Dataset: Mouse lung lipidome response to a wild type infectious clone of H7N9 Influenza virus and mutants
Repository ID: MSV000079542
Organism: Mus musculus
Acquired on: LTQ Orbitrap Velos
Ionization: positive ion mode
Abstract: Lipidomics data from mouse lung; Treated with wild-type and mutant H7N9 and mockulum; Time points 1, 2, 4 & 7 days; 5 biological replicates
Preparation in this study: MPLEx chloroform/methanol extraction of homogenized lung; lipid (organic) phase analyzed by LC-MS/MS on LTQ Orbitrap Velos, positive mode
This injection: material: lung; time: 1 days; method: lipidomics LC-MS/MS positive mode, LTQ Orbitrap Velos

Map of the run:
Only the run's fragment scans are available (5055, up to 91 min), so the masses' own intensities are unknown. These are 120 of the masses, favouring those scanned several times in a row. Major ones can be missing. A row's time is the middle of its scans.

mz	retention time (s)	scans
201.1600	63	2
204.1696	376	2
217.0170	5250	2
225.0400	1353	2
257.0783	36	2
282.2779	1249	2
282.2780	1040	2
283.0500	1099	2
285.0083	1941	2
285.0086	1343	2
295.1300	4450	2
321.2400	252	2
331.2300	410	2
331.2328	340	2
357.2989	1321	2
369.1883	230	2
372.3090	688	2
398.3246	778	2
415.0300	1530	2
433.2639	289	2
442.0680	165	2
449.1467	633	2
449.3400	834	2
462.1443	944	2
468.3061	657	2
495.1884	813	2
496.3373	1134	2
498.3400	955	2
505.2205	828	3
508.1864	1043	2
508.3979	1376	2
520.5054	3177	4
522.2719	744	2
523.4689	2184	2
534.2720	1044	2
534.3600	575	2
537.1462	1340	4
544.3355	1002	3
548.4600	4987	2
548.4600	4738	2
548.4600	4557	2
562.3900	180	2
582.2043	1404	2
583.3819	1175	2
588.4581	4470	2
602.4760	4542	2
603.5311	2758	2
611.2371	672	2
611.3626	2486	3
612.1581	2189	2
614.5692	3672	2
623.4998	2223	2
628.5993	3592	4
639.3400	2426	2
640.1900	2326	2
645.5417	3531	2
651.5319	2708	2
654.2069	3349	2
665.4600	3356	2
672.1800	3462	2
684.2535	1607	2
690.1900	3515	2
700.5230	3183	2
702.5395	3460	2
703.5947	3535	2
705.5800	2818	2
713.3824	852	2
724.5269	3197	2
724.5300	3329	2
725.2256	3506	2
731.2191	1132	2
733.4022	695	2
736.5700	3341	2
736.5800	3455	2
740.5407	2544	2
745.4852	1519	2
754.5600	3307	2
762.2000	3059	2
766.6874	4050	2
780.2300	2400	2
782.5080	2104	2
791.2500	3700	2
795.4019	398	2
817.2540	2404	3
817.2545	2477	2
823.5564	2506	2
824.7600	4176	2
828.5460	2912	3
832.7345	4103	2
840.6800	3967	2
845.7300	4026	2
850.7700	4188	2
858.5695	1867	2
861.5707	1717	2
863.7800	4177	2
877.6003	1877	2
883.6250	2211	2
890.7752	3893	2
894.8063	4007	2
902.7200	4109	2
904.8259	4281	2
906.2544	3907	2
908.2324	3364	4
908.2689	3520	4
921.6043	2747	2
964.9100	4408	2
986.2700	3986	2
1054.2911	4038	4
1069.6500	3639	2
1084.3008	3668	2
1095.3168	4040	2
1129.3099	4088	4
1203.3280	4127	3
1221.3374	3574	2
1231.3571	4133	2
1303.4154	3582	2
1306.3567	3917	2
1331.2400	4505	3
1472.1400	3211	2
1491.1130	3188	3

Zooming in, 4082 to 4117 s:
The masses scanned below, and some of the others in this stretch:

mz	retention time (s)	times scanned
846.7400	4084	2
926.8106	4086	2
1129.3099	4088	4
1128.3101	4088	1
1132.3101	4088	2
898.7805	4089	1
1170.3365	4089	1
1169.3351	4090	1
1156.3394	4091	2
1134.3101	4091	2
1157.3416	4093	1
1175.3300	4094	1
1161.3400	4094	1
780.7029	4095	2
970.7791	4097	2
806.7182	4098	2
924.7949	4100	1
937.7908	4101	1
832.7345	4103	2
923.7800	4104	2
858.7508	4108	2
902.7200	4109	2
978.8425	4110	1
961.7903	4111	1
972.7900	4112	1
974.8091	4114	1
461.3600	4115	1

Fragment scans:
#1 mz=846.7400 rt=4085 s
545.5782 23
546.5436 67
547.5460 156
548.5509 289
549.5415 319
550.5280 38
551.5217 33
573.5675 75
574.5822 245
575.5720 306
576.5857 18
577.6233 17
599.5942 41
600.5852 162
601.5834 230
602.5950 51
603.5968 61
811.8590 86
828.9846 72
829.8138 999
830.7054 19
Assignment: Best ion formula, uncertain: C53H98NO6+. The selected precursor is its M+2 isotope peak.

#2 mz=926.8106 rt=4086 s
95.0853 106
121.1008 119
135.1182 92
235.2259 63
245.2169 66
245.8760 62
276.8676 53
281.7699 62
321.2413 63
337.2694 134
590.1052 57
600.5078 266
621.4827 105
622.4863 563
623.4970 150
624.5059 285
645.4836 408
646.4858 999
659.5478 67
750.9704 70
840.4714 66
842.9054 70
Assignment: Ion formula C59H108NO6+; adduct and structure open.

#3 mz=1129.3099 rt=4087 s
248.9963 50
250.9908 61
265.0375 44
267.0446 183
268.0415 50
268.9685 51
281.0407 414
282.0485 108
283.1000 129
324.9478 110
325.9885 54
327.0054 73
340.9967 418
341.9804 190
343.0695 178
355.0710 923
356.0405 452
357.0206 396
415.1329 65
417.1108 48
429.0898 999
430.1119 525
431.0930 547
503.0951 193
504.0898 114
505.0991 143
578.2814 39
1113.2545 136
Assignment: Reads as siloxane background ion. This scan alone may not settle the call. (p = 0.93)

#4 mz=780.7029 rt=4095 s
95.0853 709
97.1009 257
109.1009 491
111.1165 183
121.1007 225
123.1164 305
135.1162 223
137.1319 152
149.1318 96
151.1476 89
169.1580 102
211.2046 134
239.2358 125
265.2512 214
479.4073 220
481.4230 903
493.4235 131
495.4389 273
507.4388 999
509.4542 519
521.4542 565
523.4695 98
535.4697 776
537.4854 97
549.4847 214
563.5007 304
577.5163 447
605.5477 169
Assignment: Level 3: TG 45:1 | C48H90O6 | [M+NH4]+.
Peaks:
- 95.0853 C7H11+
- 97.1009 C7H13+
- 109.1009 C8H13+
- 111.1165 C8H15+
- 121.1007 C9H13+
- 123.1164 C9H15+
- 135.1162 C10H15+
- 137.1319 C10H17+
- 149.1318 C11H17+
- 151.1476 C11H19+
- 169.1580 C11H21O+
- 211.2046 C14H27O+
- 239.2358 C16H31O+
- 265.2512 C18H33O+
- 479.4073 C30H55O4+
- 481.4230 C30H57O4+
- 493.4235 C31H57O4+
- 495.4389 C31H59O4+
- 507.4388 C32H59O4+
- 509.4542 C32H61O4+
- 521.4542 C33H61O4+
- 523.4695 C33H63O4+
- 535.4697 C34H63O4+
- 537.4854 C34H65O4+
- 549.4847 C35H65O4+
- 563.5007 C36H67O4+
- 577.5163 C37H69O4+
- 605.5477 C39H73O4+

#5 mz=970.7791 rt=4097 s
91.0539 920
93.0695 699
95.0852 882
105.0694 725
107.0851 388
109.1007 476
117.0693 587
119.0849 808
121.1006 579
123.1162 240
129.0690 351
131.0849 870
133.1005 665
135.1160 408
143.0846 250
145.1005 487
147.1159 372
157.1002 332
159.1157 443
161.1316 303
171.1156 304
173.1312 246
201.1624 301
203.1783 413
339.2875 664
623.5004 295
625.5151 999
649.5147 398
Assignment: Level 3: TG 60:11 | C63H100O6 | [M+NH4]+.
Peaks:
- 91.0539 C7H7+
- 93.0695 C7H9+
- 95.0852 C7H11+
- 105.0694 C8H9+
- 107.0851 C8H11+
- 109.1007 C8H13+
- 117.0693 C9H9+
- 119.0849 C9H11+
- 121.1006 C9H13+
- 123.1162 C9H15+
- 129.0690 C10H9+
- 131.0849 C10H11+
- 133.1005 C10H13+
- 135.1160 C10H15+
- 143.0846 C11H11+
- 145.1005 C11H13+
- 147.1159 C11H15+
- 157.1002 C12H13+
- 159.1157 C12H15+
- 161.1316 C12H17+
- 171.1156 C13H15+
- 173.1312 C13H17+
- 201.1624 C15H21+
- 203.1783 C15H23+
- 339.2875 C21H39O3+
- 623.5004 C41H67O4+
- 625.5151 C41H69O4+
- 649.5147 C43H69O4+

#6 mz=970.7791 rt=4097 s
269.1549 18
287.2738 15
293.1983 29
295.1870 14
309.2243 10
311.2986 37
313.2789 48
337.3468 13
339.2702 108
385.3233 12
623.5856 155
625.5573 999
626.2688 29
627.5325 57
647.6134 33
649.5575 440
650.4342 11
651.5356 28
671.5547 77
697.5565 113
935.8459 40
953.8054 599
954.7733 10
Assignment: Ion formula C63H104NO6+; adduct and structure open. (p = 0.91).
Peaks:
- 625.5573 C45H71N+•
- 627.5325 C41H71O4+
- 649.5575 C47H71N+•
- 671.5547 C43H75O5+
- 697.5565 C48H73O3+

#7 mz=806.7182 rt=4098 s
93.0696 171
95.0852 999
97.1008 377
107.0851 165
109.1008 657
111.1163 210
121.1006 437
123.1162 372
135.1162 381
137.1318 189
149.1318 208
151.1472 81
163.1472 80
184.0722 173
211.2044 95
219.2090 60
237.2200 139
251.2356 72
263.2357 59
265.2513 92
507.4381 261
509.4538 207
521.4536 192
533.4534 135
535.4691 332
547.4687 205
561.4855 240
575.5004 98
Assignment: Level 3: TG 47:2 | C50H92O6 | [M+NH4]+. Only the total of carbons and double bonds is known.
Peaks:
- 93.0696 C7H9+
- 95.0852 C7H11+
- 97.1008 C7H13+
- 107.0851 C8H11+
- 109.1008 C8H13+
- 111.1163 C8H15+
- 121.1006 C9H13+
- 123.1162 C9H15+
- 135.1162 C10H15+
- 137.1318 C10H17+
- 149.1318 C11H17+
- 151.1472 C11H19+
- 163.1472 C12H19+
- 211.2044 C14H27O+
- 219.2090 C16H27+
- 237.2200 C16H29O+
- 251.2356 C17H31O+
- 263.2357 C18H31O+
- 265.2513 C18H33O+
- 507.4381 C32H59O4+
- 509.4538 C32H61O4+
- 521.4536 C33H61O4+
- 533.4534 C34H61O4+
- 535.4691 C34H63O4+
- 547.4687 C35H63O4+
- 561.4855 C36H65O4+
- 575.5004 C37H67O4+

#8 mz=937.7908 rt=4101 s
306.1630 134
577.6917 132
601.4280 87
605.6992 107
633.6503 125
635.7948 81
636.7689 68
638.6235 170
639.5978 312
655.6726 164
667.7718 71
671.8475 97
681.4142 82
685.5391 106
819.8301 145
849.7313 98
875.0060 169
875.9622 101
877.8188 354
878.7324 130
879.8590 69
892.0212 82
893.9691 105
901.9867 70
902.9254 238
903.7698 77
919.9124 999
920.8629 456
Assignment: Best ion formula, uncertain: C59H105N2O6+. This ion alone may not settle the call.

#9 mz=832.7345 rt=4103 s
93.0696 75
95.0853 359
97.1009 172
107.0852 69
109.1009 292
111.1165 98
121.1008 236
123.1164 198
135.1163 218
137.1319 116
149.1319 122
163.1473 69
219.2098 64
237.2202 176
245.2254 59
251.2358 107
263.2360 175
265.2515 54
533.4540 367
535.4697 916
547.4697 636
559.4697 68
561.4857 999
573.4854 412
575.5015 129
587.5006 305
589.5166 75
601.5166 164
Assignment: triacylglycerol; TG 49:3; C52H94O6; [M+NH4]+.
Peaks:
- 93.0696 C7H9+
- 95.0853 C7H11+
- 97.1009 C7H13+
- 107.0852 C8H11+
- 109.1009 C8H13+
- 111.1165 C8H15+
- 121.1008 C9H13+
- 123.1164 C9H15+
- 135.1163 C10H15+
- 137.1319 C10H17+
- 149.1319 C11H17+
- 163.1473 C12H19+
- 219.2098 C16H27+
- 237.2202 C16H29O+
- 245.2254 C18H29+
- 251.2358 C17H31O+
- 263.2360 C18H31O+
- 265.2515 C18H33O+
- 533.4540 C34H61O4+
- 535.4697 C34H63O4+
- 547.4697 C35H63O4+
- 559.4697 C36H63O4+
- 561.4857 C36H65O4+
- 573.4854 C37H65O4+
- 575.5015 C37H67O4+
- 587.5006 C38H67O4+
- 589.5166 C38H69O4+
- 601.5166 C39H69O4+

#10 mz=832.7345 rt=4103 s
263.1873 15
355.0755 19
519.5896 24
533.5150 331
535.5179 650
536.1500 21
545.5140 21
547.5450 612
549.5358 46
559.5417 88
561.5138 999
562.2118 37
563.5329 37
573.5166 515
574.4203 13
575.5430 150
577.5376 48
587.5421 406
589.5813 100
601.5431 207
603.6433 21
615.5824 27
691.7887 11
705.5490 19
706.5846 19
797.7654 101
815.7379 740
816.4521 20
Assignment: Best ion formula, uncertain: C52H98NO6+.

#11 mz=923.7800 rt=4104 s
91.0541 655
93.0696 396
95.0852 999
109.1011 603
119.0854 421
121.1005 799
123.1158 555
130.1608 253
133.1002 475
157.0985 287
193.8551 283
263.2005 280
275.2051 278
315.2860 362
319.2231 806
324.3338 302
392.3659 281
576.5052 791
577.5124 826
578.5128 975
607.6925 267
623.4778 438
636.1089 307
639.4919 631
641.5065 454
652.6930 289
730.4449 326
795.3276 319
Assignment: Best ion formula, uncertain: C63H103O4+.

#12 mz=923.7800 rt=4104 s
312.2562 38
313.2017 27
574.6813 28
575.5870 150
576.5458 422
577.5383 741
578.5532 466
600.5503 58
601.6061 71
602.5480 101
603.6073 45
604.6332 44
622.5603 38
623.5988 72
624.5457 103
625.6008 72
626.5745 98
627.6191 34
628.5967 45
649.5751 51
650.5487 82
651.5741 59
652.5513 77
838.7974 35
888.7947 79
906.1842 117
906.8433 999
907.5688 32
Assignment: Best ion formula, uncertain: C59H104NO6+. The selected precursor is its M+1 isotope peak.

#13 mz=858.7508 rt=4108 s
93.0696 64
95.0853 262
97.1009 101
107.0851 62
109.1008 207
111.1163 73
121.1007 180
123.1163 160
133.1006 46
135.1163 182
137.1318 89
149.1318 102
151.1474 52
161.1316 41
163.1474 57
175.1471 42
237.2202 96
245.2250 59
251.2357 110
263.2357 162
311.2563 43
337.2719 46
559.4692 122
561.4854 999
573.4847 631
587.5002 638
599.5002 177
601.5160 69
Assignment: Lipid: TG 51:4 (C54H96O6, [M+NH4]+).
Peaks:
- 93.0696 C7H9+
- 95.0853 C7H11+
- 97.1009 C7H13+
- 107.0851 C8H11+
- 109.1008 C8H13+
- 111.1163 C8H15+
- 121.1007 C9H13+
- 123.1163 C9H15+
- 133.1006 C10H13+
- 135.1163 C10H15+
- 137.1318 C10H17+
- 149.1318 C11H17+
- 151.1474 C11H19+
- 161.1316 C12H17+
- 163.1474 C12H19+
- 175.1471 C13H19+
- 237.2202 C16H29O+
- 245.2250 C18H29+
- 251.2357 C17H31O+
- 263.2357 C18H31O+
- 311.2563 C19H35O3+
- 337.2719 C21H37O3+
- 559.4692 C36H63O4+
- 561.4854 C36H65O4+
- 573.4847 C37H65O4+
- 587.5002 C38H67O4+
- 599.5002 C39H67O4+
- 601.5160 C39H69O4+

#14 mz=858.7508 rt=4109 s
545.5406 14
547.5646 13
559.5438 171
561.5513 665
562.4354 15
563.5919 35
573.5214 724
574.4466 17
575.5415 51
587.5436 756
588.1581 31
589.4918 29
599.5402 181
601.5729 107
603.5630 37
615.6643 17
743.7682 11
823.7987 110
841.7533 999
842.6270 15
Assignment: Best ion formula, uncertain: C54H100NO6+. This scan alone may not settle the call. (p = 0.74).
Peaks:
- 559.5438 C38H71O2+
- 573.5214 C38H69O3+
- 599.5402 C40H71O3+
- 601.5729 C37H77O5+
- 841.7533 C54H99NO5+•

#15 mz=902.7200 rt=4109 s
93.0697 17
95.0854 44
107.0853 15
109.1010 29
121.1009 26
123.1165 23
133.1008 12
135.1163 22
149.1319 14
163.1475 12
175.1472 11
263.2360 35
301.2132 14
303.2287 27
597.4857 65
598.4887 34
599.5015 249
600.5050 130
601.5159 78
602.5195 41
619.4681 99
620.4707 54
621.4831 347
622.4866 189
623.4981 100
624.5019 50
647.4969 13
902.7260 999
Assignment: Low-mass fragments fit 135.1163 C10H15+, 123.1165 C9H15+, 121.1009 C9H13+, 109.1010 C8H13+, 95.0854 C7H11+. No formula scored well. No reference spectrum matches.

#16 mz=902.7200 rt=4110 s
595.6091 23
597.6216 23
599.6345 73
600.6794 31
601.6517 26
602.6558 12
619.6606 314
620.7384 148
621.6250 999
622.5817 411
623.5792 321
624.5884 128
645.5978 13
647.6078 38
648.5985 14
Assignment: Best ion formula, uncertain: C58H96NO6+. This scan alone may not settle the call.

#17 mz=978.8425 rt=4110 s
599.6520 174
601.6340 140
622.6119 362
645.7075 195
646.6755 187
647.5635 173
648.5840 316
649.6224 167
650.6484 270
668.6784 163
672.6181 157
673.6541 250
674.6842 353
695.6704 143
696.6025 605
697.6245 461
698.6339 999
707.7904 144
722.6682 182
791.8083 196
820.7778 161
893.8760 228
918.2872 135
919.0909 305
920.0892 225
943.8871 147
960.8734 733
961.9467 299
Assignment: Ion formula C63H112NO6+; adduct and structure open.

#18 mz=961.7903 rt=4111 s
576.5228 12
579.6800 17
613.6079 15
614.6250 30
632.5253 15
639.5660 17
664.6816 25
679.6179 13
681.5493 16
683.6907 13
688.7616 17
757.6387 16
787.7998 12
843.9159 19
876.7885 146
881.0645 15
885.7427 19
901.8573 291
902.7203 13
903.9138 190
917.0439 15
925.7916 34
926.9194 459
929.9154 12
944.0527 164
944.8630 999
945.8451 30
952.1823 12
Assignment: Best ion formula, uncertain: C61H105N2O6+. This ion alone may not settle the call. Some main peaks are unassigned, so the spectrum may be mixed.

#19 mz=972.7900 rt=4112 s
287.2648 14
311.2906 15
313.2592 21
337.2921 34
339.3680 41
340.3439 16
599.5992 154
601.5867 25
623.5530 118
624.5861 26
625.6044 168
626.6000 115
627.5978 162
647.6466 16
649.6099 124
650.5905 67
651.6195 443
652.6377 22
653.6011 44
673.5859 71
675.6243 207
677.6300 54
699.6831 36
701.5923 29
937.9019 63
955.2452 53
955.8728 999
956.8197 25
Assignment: Best ion formula, uncertain: C63H106NO6+. This scan alone may not settle the call.

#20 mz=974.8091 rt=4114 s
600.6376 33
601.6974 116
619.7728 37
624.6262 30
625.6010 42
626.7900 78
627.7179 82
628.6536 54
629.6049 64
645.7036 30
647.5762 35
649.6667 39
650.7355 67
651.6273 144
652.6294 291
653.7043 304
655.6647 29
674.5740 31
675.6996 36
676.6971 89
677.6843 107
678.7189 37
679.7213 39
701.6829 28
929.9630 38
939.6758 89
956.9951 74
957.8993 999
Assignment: Best ion formula, uncertain: C63H108NO6+.

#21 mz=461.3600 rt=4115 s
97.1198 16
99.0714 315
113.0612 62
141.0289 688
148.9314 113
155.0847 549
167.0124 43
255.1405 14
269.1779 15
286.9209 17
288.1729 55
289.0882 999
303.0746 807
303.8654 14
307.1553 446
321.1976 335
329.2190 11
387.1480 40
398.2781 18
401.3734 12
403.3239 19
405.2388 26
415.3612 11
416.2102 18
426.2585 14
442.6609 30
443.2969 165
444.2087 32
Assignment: Ion formula C29H49O4+; adduct and structure open. This scan alone may not settle the call. Some main peaks are unassigned, so the spectrum may be mixed.

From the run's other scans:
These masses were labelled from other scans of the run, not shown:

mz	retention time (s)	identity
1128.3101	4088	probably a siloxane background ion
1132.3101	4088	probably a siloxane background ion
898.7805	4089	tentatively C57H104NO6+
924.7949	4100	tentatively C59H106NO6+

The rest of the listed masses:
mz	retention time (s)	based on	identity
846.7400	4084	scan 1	perhaps an isotope peak of C53H98NO6+
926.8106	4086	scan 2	probably C59H108NO6+
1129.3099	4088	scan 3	probably a siloxane background ion
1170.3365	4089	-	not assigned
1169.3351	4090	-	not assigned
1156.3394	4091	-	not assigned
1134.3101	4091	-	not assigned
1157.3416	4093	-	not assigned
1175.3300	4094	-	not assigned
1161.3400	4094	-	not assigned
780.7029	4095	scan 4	TG 45:1, C48H90O6 [M+NH4]+
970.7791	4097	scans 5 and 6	TG 60:11, C63H100O6 [M+NH4]+
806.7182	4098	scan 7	TG 47:2, C50H92O6 [M+NH4]+
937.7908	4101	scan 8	tentatively C59H105N2O6+
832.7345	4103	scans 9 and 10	TG 49:3, C52H94O6 [M+NH4]+
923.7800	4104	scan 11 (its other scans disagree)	tentatively C63H103O4+
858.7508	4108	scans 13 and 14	TG 51:4, C54H96O6 [M+NH4]+
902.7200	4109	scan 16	tentatively C58H96NO6+
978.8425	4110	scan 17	probably C63H112NO6+
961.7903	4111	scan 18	tentatively C61H105N2O6+ (the spectrum may be mixed)
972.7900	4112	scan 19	tentatively C63H106NO6+
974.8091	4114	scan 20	tentatively C63H108NO6+
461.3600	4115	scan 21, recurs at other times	probably C29H49O4+ (the spectrum may be mixed) (perhaps background, or a peak's tail)